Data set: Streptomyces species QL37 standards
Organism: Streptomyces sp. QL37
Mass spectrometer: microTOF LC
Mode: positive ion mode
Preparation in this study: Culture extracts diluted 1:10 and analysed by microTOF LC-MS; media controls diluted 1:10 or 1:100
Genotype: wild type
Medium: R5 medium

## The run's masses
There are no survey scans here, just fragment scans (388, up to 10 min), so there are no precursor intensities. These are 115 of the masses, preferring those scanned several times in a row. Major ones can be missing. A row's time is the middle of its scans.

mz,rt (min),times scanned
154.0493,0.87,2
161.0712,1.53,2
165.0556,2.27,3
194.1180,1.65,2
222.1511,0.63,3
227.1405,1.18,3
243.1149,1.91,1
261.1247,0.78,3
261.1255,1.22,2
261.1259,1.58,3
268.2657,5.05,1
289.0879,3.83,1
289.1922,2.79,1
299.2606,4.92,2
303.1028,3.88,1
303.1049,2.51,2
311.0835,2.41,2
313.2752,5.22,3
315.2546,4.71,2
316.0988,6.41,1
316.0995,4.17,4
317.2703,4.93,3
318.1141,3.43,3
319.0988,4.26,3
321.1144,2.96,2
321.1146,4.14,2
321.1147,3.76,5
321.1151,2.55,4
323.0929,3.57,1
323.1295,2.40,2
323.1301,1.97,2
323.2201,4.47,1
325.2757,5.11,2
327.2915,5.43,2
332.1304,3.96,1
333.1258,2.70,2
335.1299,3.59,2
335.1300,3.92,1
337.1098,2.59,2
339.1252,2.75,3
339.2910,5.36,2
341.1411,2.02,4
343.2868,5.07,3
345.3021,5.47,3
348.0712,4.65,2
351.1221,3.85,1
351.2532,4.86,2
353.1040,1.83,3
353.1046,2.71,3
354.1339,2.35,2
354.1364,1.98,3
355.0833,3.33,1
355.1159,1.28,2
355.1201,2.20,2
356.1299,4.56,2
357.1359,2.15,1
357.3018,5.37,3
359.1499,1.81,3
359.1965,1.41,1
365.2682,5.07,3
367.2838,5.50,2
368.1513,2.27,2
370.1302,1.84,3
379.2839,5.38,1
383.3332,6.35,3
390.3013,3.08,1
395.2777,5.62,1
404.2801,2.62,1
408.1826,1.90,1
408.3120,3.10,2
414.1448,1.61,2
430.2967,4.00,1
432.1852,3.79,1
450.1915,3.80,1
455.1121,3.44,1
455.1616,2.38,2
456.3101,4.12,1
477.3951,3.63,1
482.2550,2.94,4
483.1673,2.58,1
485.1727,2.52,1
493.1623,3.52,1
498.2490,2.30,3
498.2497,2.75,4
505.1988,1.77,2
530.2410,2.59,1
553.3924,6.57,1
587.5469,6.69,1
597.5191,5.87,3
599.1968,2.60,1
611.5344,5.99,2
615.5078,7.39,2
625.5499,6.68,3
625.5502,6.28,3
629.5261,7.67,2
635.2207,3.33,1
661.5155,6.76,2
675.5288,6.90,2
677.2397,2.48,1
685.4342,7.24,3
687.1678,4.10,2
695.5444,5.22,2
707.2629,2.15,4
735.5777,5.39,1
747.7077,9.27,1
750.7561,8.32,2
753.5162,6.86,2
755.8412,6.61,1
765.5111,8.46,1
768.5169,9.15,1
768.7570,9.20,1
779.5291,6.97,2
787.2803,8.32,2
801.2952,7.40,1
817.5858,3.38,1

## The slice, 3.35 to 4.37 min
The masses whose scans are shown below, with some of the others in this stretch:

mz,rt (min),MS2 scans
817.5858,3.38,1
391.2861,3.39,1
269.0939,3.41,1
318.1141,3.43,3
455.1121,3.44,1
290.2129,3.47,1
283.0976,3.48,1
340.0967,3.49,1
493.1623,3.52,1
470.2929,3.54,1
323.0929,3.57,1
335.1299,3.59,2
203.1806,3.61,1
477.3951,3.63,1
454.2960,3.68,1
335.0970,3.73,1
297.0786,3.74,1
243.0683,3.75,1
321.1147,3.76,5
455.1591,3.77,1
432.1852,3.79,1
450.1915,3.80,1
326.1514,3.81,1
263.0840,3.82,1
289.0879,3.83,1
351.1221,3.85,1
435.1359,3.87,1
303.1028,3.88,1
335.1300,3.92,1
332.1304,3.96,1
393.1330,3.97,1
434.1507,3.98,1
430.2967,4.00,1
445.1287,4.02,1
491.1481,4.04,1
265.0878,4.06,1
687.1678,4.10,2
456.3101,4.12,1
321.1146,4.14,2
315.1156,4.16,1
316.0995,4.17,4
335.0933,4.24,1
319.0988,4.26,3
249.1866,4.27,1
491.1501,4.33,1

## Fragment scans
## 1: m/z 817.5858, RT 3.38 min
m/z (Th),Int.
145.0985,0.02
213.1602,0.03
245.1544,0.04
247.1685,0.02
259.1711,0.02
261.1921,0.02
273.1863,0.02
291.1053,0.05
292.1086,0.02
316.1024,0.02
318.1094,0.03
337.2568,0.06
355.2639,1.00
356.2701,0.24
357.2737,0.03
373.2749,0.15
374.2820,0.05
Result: The ion is C48H81O10+. (p = 1.00) Class: Steroids and steroid derivatives.

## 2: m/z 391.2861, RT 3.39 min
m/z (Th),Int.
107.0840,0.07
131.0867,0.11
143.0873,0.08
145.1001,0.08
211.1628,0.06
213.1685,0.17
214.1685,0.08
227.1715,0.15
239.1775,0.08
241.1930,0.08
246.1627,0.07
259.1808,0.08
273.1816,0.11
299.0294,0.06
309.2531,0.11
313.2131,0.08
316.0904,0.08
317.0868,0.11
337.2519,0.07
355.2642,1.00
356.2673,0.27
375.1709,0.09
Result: The ion is C24H39O4+. (p = 0.98) Class: Steroids and steroid derivatives.

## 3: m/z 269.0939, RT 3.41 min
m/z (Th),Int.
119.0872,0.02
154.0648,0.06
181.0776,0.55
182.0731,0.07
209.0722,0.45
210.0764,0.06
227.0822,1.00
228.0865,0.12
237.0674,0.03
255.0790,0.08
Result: Likely formula C15H12N2O3 ([M+H]+, ion C15H13N2O3+). (p = 1.00). Class: Harmala alkaloids.
Chance of each structure for C15H12N2O3 [M+H]+: COC(=O)c1cc2c([nH]c3ccccc32)c(C(C)=O)n1, p=0.14; COC(=O)c1cc2c([nH]c3ccccc32)c(C=CO)n1 (in silico), p=0.09; COC(=O)c1nc(C=O)c2[nH]c3ccccc3c2c1C, p=0.06; not listed, p=0.71

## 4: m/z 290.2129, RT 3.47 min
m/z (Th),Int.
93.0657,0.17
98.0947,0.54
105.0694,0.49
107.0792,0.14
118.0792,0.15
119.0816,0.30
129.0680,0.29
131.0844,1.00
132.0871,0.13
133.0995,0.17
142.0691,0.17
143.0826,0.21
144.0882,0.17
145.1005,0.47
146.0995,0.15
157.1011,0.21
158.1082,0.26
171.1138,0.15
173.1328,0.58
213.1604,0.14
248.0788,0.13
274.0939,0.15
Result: Likely formula C18H27NO2 ([M+H]+, ion C18H28NO2+). (p = 0.83)

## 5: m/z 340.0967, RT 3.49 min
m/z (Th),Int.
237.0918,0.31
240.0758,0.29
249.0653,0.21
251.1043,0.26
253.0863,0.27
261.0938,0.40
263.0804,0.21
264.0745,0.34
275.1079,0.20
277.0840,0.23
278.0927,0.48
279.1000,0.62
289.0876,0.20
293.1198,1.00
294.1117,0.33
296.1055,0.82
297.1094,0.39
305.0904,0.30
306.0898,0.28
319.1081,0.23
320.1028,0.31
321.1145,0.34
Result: Neutral losses: CO2 to 296.1055. The ion is C20H15NNaO3+. Another ion of the same compound would help confirm this.

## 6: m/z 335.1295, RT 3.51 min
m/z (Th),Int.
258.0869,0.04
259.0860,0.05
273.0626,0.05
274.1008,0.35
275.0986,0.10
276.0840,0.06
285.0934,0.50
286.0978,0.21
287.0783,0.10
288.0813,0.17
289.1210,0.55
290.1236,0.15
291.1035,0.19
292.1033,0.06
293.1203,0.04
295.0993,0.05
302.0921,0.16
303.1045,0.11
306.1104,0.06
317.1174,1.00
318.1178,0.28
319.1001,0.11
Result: The ion is C21H19O4+. (p = 0.96)

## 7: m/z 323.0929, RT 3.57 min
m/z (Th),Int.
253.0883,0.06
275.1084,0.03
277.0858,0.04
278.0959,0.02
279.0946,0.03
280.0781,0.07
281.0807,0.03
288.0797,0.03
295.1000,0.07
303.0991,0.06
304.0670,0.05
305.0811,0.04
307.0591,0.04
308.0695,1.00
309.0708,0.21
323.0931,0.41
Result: Likely formula C19H14O5 ([M+H]+, ion C19H15O5+). (p = 0.81)

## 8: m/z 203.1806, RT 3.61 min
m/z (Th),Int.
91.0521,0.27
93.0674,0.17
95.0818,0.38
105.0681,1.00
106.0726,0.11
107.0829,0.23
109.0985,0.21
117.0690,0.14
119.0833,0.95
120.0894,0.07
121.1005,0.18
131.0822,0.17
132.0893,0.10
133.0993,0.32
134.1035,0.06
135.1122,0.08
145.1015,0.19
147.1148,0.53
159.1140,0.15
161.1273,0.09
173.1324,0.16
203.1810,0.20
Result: The ion is C15H23+. A better scan would help confirm this. Much of the strong signal is not assigned to this ion.

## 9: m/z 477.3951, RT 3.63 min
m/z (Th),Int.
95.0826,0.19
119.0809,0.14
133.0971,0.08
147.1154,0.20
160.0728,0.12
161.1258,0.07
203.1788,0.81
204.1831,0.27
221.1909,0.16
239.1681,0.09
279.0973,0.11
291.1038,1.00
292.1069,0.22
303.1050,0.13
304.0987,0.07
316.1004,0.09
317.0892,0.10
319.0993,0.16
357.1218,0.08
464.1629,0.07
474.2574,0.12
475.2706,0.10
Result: Ion formula probably C30H53O4+. Much of the strong signal is not assigned to this ion.

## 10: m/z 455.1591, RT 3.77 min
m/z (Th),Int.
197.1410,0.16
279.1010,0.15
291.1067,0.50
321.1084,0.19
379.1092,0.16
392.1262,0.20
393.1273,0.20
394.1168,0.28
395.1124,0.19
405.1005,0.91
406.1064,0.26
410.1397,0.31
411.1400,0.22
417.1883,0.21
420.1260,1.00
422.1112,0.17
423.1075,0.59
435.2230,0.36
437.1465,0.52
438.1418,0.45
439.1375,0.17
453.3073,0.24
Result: Neutral losses: H2O to 437.1465. Ranked ion formulas (unconfirmed): C27H23N2O5+ 0.09. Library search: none.

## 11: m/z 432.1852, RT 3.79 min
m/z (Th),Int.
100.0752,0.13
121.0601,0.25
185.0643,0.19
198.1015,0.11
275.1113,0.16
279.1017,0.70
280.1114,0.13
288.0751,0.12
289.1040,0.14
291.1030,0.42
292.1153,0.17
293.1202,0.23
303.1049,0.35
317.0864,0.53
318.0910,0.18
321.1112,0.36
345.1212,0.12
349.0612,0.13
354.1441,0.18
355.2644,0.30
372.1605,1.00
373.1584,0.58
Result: Neutral losses: C2H4O2 to 372.1605. No confident formula. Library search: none.

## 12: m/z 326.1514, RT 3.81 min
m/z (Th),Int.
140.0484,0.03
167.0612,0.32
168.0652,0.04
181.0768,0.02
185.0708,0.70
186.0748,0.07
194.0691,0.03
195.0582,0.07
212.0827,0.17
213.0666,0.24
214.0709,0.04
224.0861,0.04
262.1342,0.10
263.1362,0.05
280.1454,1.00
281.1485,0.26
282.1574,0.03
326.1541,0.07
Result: Fragments: 280.1454 C17H18N3O+, 185.0708 C11H9N2O+. Likely formula C18H19N3O3 ([M+H]+, ion C18H20N3O3+). (p = 0.98).
Chance of each structure for C18H19N3O3 [M+H]+: CCC(C)C(NC(=O)c1cc2c(cn1)[nH]c1ccccc12)C(=O)O, p=0.12; CCC(C)C(NC(=O)c1nccc2c1[nH]c1ccccc12)C(=O)O (in silico), p=0.09; CC(C)CC(NC(=O)c1cc2c(cn1)[nH]c1ccccc12)C(=O)O, p=0.05; not listed, p=0.74

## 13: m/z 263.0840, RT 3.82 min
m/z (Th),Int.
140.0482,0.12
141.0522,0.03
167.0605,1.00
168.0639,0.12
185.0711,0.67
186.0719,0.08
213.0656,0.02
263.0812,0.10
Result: [M+H]+ of C16H10N2O2; best candidate, uncertain: furan-2-yl(9H-pyrido[3,4-b]indol-1-yl)methanone, O=C(c1ccco1)c1nccc2c1[nH]c1ccccc12. (p = 0.66).
Chance of each structure for C16H10N2O2 [M+H]+: furan-2-yl(9H-pyrido[3,4-b]indol-1-yl)methanone, O=C(c1ccco1)c1nccc2c1[nH]c1ccccc12, p=0.66; furan-2-yl(pyrrolo[1,2-a]quinoxalin-4-yl)methanone, O=C(c1ccco1)c1nc2ccccc2n2cccc12, p=0.03; not listed, p=0.31

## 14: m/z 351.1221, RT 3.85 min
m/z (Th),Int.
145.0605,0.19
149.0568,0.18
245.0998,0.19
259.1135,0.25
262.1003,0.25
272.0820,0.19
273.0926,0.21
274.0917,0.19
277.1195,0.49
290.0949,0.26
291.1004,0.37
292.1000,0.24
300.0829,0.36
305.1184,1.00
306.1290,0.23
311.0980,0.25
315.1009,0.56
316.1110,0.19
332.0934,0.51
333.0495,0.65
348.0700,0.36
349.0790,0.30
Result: Neutral losses: 2 H2O to 315.1009, C2H4O2 to 291.1004, C2H2O3 to 277.1195. Ion formula probably C21H19O5+. A better scan would help confirm this. Much of the strong signal is not assigned to this ion.

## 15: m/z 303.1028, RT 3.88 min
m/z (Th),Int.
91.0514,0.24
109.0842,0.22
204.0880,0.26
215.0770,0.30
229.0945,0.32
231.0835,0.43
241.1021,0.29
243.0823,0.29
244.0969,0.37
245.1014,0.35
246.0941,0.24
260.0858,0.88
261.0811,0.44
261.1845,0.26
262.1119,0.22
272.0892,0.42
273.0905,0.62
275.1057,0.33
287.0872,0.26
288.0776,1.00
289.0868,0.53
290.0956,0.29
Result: Neutral losses: CO to 275.1057, CH2O to 273.0905, C2H4O2 to 243.0823. No confident formula. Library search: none.

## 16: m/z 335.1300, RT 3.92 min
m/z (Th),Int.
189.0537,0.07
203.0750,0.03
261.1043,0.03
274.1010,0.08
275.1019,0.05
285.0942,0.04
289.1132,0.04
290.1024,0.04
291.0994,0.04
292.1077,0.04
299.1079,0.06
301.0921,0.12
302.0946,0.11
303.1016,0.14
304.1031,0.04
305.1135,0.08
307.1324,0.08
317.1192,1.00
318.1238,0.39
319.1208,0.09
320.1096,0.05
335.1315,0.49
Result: The ion is best explained as C21H19O4+.

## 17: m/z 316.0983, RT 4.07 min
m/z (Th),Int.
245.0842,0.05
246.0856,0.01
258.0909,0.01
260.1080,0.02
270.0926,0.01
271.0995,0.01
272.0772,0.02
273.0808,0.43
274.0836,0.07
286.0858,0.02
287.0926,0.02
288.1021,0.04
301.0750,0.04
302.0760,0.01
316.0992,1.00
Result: Ranked ion formulas (unconfirmed): C20H14NO3+ 0.79; C12H18N3O5S+ 0.18. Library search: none.

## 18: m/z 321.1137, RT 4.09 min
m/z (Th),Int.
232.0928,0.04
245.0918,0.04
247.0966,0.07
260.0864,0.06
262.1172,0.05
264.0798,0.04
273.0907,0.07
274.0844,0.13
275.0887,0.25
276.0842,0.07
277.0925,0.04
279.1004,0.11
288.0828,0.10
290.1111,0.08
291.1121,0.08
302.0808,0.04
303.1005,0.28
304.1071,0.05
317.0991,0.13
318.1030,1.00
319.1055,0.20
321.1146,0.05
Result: Neutral losses: H2O to 303.1005, C2H2O to 279.1004. Assigned ions: 303.1005 C20H15O3+, 279.1004 C18H15O3+, 273.0907 C19H13O2+. Ion formula probably C20H17O4+. Much of the strong signal is not assigned to this ion.

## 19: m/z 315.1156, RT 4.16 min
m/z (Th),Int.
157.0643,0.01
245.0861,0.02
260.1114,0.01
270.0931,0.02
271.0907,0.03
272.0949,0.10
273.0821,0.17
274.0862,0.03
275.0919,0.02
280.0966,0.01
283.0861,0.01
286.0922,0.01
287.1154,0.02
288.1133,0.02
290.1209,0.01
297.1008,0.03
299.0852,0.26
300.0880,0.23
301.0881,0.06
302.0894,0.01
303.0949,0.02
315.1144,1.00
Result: Neutral losses: H2O to 297.1008. Ion formula probably C20H15N2O2+.

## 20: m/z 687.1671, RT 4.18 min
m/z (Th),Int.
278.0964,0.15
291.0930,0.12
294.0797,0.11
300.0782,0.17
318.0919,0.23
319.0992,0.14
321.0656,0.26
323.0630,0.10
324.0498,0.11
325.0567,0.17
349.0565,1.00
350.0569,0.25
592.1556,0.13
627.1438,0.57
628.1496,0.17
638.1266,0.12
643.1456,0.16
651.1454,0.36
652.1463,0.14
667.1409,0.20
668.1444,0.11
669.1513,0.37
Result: Neutral losses: H2O to 669.1513, 2 H2O to 651.1454, C2H4O2 to 627.1438. Likely formula C40H30O9S ([M+H]+, ion C40H31O9S+). A better scan would help confirm this. (p = 0.73)

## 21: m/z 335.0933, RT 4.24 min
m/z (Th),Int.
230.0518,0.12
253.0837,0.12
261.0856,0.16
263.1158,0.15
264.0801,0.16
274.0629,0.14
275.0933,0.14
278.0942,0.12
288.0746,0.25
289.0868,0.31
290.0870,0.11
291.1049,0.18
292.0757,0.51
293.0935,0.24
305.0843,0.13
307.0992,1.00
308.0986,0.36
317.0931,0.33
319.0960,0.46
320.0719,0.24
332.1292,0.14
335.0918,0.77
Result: Neutral losses: CO to 307.0992, CH2O2 to 289.0868. Assigned product ions: 307.0992 C19H15O4+, 305.0843 C19H13O4+, 289.0868 C19H13O3+, 253.0837 C16H13O3+. Ion formula probably C20H15O5+.

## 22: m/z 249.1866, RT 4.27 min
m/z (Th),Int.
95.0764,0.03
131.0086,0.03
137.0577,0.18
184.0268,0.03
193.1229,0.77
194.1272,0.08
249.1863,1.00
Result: Neutral losses: C4H8 to 193.1229. Ranked ion formulas (unconfirmed): C16H25O2+ 0.23. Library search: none.

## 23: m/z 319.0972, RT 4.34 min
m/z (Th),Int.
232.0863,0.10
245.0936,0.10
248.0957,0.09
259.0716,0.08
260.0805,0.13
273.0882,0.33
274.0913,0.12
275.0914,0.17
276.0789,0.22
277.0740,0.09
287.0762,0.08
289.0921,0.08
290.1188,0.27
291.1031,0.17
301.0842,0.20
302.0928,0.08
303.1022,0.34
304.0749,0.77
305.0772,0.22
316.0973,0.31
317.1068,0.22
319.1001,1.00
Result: Neutral losses: H2O to 301.0842, CO to 291.1031, CH2O2 to 273.0882, C2H2O3 to 245.0936. Ion formula probably C20H15O4+. A better scan would help confirm this. (p = 0.75)

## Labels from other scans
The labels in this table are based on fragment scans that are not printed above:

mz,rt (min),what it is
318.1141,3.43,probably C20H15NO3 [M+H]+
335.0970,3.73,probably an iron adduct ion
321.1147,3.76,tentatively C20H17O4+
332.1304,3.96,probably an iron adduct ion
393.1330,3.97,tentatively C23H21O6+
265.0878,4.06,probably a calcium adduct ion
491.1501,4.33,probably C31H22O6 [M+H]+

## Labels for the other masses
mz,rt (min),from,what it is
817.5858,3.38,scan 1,C48H81O10+
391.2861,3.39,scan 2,C24H39O4+
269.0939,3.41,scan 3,probably C15H12N2O3 [M+H]+
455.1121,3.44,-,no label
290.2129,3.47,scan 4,probably C18H27NO2 [M+H]+
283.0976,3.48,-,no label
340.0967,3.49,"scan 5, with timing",probably [M+Na]+ of the molecule that gives 318.1141 (C20H15NO3)
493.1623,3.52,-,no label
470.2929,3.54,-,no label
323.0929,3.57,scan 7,probably C19H14O5 [M+H]+
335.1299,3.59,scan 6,C21H19O4+
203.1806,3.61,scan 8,probably C15H23+ (the spectrum may be mixed)
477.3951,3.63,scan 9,tentatively C30H53O4+ (the spectrum may be mixed)
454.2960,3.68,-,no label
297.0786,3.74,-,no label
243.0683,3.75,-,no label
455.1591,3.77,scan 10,no label
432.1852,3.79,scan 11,no label
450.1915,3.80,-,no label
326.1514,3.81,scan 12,probably C18H19N3O3 [M+H]+
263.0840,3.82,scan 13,"tentatively furan-2-yl(9H-pyrido[3,4-b]indol-1-yl)methanone, C16H10N2O2 [M+H]+"
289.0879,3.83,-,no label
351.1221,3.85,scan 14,tentatively C21H19O5+ (the spectrum may be mixed)
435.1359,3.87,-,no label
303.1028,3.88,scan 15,no label
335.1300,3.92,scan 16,C21H19O4+
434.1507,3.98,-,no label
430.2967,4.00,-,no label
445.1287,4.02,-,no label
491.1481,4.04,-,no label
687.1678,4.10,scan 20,probably C40H30O9S [M+H]+
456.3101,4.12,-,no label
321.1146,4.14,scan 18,tentatively C20H17O4+ (the spectrum may be mixed)
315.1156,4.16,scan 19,tentatively C20H15N2O2+
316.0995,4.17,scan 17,no label
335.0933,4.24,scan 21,tentatively C20H15O5+
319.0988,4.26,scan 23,tentatively C20H15O4+
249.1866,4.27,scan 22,no label

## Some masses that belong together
- At 3.43 min, 2 masses probably come from one molecule, C20H15NO3: 318.1141 [M+H]+ and 340.0967 [M+Na]+.